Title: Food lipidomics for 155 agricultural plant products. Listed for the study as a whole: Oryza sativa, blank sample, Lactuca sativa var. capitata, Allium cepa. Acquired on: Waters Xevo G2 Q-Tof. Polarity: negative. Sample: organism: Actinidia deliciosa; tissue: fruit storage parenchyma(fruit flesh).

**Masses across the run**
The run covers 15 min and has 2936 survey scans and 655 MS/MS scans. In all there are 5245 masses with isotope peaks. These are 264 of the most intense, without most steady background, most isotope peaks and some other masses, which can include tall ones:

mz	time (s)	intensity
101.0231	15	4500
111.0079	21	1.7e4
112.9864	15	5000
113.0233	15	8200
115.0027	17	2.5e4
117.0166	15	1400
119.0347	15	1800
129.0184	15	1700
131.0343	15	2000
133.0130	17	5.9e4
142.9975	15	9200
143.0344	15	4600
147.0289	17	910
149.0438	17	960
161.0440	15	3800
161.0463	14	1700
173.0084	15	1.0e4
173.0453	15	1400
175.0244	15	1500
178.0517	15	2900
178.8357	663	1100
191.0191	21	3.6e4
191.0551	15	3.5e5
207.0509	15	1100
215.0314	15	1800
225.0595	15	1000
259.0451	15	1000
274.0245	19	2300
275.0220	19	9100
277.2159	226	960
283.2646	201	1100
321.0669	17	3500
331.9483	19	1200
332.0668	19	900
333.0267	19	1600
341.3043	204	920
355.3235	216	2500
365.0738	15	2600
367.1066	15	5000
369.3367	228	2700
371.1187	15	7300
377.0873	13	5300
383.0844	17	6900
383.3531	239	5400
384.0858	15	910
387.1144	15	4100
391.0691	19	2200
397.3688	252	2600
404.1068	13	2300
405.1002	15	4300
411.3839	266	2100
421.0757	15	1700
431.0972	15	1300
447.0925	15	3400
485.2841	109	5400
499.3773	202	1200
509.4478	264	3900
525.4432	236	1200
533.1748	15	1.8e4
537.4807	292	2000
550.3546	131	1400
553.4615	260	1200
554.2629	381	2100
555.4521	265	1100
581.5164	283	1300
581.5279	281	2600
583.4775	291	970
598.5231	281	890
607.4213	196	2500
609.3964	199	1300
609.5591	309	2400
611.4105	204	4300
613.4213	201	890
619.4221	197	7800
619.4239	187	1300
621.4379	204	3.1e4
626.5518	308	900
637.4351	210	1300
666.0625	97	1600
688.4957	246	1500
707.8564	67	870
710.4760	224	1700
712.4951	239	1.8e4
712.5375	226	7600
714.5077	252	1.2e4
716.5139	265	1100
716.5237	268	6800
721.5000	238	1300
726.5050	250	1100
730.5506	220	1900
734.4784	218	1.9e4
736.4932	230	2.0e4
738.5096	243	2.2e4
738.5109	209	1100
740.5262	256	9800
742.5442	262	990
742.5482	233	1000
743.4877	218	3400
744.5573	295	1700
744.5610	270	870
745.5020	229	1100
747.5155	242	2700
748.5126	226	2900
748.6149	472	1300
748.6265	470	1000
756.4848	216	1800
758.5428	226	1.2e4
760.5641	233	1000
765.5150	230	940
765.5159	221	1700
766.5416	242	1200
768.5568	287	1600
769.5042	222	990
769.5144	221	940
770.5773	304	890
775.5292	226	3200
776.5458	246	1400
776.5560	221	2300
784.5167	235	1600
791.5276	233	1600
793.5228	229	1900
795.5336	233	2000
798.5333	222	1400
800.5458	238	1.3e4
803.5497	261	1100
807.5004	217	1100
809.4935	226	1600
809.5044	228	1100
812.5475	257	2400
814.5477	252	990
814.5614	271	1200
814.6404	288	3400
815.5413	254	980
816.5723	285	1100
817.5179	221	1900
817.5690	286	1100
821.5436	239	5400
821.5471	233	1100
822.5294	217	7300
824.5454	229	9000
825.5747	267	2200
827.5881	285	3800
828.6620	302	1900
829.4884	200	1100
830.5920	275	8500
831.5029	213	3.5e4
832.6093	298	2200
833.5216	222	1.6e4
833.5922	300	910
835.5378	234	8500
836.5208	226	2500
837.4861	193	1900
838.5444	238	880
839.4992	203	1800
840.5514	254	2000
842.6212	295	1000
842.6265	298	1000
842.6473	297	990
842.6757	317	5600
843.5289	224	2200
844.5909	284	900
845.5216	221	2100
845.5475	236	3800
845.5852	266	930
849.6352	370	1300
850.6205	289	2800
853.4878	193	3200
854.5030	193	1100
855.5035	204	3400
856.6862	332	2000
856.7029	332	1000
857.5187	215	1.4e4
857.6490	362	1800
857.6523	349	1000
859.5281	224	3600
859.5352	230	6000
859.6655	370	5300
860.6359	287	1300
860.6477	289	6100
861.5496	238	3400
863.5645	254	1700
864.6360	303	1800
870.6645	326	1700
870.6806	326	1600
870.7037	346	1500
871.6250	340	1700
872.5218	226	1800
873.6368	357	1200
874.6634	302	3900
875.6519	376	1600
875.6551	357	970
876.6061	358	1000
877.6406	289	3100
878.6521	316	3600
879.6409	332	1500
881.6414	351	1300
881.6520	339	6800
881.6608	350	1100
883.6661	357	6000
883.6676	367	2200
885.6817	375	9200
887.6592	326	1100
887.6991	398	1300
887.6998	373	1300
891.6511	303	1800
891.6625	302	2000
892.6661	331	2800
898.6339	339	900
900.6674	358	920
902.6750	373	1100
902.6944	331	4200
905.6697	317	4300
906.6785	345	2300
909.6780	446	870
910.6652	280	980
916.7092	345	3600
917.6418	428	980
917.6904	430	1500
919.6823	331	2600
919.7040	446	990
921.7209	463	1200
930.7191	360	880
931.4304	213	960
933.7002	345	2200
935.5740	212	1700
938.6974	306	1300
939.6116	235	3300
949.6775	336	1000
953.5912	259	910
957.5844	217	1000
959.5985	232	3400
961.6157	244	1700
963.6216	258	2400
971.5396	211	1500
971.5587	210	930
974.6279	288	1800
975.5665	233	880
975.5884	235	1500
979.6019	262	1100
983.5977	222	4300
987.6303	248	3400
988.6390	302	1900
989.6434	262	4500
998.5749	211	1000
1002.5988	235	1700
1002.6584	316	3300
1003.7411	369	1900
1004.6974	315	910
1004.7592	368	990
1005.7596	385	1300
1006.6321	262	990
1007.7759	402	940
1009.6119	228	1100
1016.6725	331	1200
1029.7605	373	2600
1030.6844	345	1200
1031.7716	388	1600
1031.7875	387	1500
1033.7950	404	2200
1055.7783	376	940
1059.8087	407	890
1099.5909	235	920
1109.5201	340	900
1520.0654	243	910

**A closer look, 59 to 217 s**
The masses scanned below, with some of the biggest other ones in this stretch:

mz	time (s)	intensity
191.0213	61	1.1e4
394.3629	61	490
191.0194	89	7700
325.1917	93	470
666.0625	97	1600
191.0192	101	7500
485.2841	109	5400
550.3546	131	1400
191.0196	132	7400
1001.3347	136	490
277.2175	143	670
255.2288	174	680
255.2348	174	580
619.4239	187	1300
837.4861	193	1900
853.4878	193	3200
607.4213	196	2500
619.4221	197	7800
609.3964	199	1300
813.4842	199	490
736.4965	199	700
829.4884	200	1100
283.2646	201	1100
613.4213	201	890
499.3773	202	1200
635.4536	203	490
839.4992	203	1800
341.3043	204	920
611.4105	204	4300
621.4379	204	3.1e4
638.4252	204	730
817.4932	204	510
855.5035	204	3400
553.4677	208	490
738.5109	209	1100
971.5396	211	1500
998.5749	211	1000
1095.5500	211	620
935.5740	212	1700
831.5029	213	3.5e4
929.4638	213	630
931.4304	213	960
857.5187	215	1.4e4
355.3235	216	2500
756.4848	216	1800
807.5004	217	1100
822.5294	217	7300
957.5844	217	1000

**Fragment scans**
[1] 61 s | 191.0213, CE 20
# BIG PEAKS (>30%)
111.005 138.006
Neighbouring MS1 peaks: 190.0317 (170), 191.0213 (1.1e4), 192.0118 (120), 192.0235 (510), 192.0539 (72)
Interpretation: Tentative composition C6H7O7-. This scan alone may not settle the call. Some main peaks are unassigned, so the spectrum may be mixed.

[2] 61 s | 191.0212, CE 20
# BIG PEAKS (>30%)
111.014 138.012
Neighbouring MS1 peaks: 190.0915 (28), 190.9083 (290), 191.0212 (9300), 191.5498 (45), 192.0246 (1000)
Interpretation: Tentative composition C6H7O7-. This scan alone may not settle the call. Some main peaks are unassigned, so the spectrum may be mixed.

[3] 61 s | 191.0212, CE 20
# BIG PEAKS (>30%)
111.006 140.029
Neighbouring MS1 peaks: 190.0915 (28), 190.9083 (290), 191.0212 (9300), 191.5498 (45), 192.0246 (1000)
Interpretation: Tentative composition C6H7O7-. This scan alone may not settle the call. Some main peaks are unassigned, so the spectrum may be mixed.

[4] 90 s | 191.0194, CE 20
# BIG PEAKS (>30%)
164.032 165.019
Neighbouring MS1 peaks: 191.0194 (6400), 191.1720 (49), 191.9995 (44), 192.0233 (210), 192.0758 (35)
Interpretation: Ion formula C6H7O7-; adduct and structure open. This scan alone may not settle the call. Some main peaks are unassigned, so the spectrum may be mixed.

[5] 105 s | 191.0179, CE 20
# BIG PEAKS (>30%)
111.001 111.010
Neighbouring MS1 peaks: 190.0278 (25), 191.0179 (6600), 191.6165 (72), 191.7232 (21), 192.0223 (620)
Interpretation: C6H7O7-; most likely C6H8O7 as [M-H]-. No structure assigned. This scan alone may not settle the call. (p = 0.72).
Candidates for C6H8O7 [M-H]-, with the chance of each: Citric acid, O=C(O)CC(O)(CC(=O)O)C(=O)O 36%; Glucaro-1,4-lactone, O=C1OC(C(O)C(=O)O)C(O)C1O 6%; 2-[(3R)-3,5,5-trihydroxy-2-oxooxolan-3-yl]acetic acid, O=C(O)CC1(O)CC(O)(O)OC1=O 3%; not listed 55%
Peak assignments: 111.010 = C5H3O3- (loss of CH4O4)

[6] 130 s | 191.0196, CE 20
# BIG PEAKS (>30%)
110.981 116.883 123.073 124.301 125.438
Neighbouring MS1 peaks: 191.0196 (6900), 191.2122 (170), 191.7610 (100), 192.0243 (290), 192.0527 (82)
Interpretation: Tentative composition C6H7O7-. Some main peaks are unassigned, so the spectrum may be mixed.

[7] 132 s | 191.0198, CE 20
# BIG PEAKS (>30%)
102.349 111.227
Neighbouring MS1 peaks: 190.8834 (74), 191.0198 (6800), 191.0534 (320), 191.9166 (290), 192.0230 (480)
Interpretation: Tentative composition C6H7O7-. This scan alone may not settle the call. Some main peaks are unassigned, so the spectrum may be mixed.

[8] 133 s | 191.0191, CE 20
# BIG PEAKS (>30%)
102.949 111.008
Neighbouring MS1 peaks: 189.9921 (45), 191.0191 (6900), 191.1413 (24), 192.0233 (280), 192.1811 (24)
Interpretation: C6H7O7-; most likely C6H8O7 as [M-H]-. No structure assigned. This scan alone may not settle the call. (p = 0.72).
Candidates for C6H8O7 [M-H]-, with the chance of each: Citric acid, O=C(O)CC(O)(CC(=O)O)C(=O)O 36%; Glucaro-1,4-lactone, O=C1OC(C(O)C(=O)O)C(O)C1O 6%; not listed 58%
Peak assignments: 111.008 = C5H3O3- (loss of CH4O4)

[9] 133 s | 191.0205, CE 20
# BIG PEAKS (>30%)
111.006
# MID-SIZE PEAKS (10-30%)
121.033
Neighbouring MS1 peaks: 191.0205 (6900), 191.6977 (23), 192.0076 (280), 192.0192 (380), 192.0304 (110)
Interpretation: Tentative composition C6H7O7-. This scan alone may not settle the call. Some main peaks are unassigned, so the spectrum may be mixed.

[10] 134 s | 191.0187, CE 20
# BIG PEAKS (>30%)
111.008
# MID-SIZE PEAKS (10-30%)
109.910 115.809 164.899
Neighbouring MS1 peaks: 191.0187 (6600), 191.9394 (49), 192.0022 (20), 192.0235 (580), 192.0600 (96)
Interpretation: C6H7O7-; most likely C6H8O7 as [M-H]-. No structure assigned. (p = 0.77).
Candidates for C6H8O7 [M-H]-, with the chance of each: Citric acid, O=C(O)CC(O)(CC(=O)O)C(=O)O 44%; Glucaro-1,4-lactone, O=C1OC(C(O)C(=O)O)C(O)C1O 8%; not listed 48%
Peak assignments: 111.008 = C5H3O3- (loss of CH4O4)

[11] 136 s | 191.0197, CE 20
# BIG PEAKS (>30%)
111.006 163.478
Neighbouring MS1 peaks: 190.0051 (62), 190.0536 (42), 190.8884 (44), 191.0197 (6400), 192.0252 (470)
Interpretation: Tentative composition C6H7O7-. This scan alone may not settle the call. Some main peaks are unassigned, so the spectrum may be mixed.

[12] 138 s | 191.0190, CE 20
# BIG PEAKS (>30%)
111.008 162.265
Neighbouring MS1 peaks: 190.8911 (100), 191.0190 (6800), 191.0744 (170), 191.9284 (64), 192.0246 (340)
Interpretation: C6H7O7-; most likely C6H8O7 as [M-H]-. No structure assigned. This scan alone may not settle the call. (p = 0.72).
Candidates for C6H8O7 [M-H]-, with the chance of each: Citric acid, O=C(O)CC(O)(CC(=O)O)C(=O)O 36%; Glucaro-1,4-lactone, O=C1OC(C(O)C(=O)O)C(O)C1O 6%; not listed 58%
Peak assignments: 111.008 = C5H3O3- (loss of CH4O4)

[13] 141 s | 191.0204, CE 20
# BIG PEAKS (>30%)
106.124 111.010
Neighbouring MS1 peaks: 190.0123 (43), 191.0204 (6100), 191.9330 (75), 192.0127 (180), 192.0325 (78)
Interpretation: C6H7O7-; most likely C6H8O7 as [M-H]-. No structure assigned. This scan alone may not settle the call. (p = 0.72).
Candidates for C6H8O7 [M-H]-, with the chance of each: Citric acid, O=C(O)CC(O)(CC(=O)O)C(=O)O 36%; Glucaro-1,4-lactone, O=C1OC(C(O)C(=O)O)C(O)C1O 6%; not listed 58%
Peak assignments: 111.010 = C5H3O3- (loss of CH4O4)

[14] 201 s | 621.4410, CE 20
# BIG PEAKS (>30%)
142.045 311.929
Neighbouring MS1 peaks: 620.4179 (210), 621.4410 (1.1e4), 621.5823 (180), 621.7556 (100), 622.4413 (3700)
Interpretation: Tentative composition C36H61O8-. This scan alone may not settle the call. Some main peaks are unassigned, so the spectrum may be mixed.

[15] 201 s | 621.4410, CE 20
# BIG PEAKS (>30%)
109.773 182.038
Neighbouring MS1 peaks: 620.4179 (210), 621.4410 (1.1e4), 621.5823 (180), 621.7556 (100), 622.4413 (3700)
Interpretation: Tentative composition C36H61O8-. This scan alone may not settle the call. (p = 0.82).
Candidates for C35H60O6 [M+HCOO]-, with the chance of each: Schottenol glucoside, CCC(CCC(C)C1CCC2C3=CCC4CC(OC5OC(CO)C(O)C(O)C5O)CCC4(C)C3CCC21C)C(C)C 17%; CCC(CCC(C)C1CCC2C3C=CC4CC(OC5OC(CO)C(O)C(O)C5O)CCC4(C)C3CCC12C)C(C)C 3%; not listed 80%

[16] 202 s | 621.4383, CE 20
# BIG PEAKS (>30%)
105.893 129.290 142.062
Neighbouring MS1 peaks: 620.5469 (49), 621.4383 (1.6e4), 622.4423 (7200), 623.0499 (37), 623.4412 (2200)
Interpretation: Tentative composition C36H61O8-. This scan alone may not settle the call.

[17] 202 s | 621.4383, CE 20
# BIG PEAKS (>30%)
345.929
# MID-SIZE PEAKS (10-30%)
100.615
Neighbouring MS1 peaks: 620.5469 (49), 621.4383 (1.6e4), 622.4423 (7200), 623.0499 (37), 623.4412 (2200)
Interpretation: Tentative composition C36H61O8-. This scan alone may not settle the call. Some main peaks are unassigned, so the spectrum may be mixed.

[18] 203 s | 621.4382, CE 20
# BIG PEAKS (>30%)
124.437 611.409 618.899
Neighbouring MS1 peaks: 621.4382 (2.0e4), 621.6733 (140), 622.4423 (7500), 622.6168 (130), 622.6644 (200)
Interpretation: Tentative composition C36H61O8-. This scan alone may not settle the call. Some main peaks are unassigned, so the spectrum may be mixed.

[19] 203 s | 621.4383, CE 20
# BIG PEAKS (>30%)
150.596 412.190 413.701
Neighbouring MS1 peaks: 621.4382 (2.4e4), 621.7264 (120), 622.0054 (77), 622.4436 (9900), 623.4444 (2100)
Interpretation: Tentative composition C36H61O8-. This scan alone may not settle the call. Some main peaks are unassigned, so the spectrum may be mixed.

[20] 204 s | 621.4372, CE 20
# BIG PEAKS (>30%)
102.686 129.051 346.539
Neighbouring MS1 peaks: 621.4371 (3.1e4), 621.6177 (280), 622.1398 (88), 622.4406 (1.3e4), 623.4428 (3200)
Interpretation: Tentative composition C36H61O8-. This scan alone may not settle the call. Some main peaks are unassigned, so the spectrum may be mixed.

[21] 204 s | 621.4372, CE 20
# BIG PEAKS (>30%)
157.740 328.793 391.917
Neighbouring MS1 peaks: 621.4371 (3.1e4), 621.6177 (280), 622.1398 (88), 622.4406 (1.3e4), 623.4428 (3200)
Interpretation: Tentative composition C36H61O8-. This scan alone may not settle the call. Some main peaks are unassigned, so the spectrum may be mixed.

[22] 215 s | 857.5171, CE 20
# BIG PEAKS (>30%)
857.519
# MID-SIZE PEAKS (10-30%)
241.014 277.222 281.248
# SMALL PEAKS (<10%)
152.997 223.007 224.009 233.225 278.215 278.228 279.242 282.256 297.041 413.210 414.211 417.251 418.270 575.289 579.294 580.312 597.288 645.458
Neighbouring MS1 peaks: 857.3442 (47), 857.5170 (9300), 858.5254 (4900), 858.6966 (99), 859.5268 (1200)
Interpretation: Ion formula C45H78O13P-; adduct and structure open. (p = 0.99).
Peak assignments: 152.997 = C3H6O5P-; 223.007 = C6H7O9-; 233.225 = C17H29-; 281.248 = C18H33O2-; 297.041 = C16H9O6-; 575.289 = C24H48O13P-; 579.294 = C27H48O11P-; 857.519 = C45H78O13P- (precursor)

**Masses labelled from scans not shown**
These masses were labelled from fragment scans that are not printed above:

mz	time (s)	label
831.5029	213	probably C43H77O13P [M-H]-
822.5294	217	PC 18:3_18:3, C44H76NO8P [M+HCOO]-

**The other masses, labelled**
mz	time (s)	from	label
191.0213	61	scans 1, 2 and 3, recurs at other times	tentatively C6H7O7- (the spectrum may be mixed) (perhaps background, or a peak's tail)
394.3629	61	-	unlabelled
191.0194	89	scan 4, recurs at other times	probably C6H7O7- (the spectrum may be mixed) (perhaps background, or a peak's tail)
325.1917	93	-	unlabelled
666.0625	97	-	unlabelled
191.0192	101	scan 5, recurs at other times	probably C6H8O7 [M-H]- (perhaps background, or a peak's tail)
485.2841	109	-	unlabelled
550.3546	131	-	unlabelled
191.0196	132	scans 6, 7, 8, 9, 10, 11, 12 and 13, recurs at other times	probably C6H8O7 [M-H]- (perhaps background, or a peak's tail)
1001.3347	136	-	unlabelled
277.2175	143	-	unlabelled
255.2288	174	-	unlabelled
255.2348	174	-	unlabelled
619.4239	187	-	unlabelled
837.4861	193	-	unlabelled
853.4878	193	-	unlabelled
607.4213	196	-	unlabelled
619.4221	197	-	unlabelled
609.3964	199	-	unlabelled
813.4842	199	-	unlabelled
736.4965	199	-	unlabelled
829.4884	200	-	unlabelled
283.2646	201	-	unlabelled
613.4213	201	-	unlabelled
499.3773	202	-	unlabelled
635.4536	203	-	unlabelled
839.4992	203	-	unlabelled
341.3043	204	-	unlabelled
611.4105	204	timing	probably [M+Cl]- of the molecule that gives 621.4379 (tentatively C35H60O6)
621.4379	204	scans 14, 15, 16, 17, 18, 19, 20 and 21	tentatively C36H61O8- (the spectrum may be mixed), which with 611.4105 and 638.4252 fits [M+HCOO]- of C35H60O6
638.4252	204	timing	probably [M+NO3]- of the molecule that gives 621.4379 (tentatively C35H60O6)
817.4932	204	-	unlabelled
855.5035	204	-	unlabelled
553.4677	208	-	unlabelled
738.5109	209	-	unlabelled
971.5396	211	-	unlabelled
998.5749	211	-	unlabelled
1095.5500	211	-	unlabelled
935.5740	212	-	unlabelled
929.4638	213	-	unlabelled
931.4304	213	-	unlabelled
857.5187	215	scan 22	C45H78O13P-
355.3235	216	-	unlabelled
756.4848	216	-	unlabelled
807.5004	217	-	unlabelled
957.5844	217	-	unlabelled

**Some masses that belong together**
- At 204 s, 3 masses probably come from one molecule, C35H60O6: 621.4379 [M+HCOO]-, 611.4105 [M+Cl]- and 638.4252 [M+NO3]-.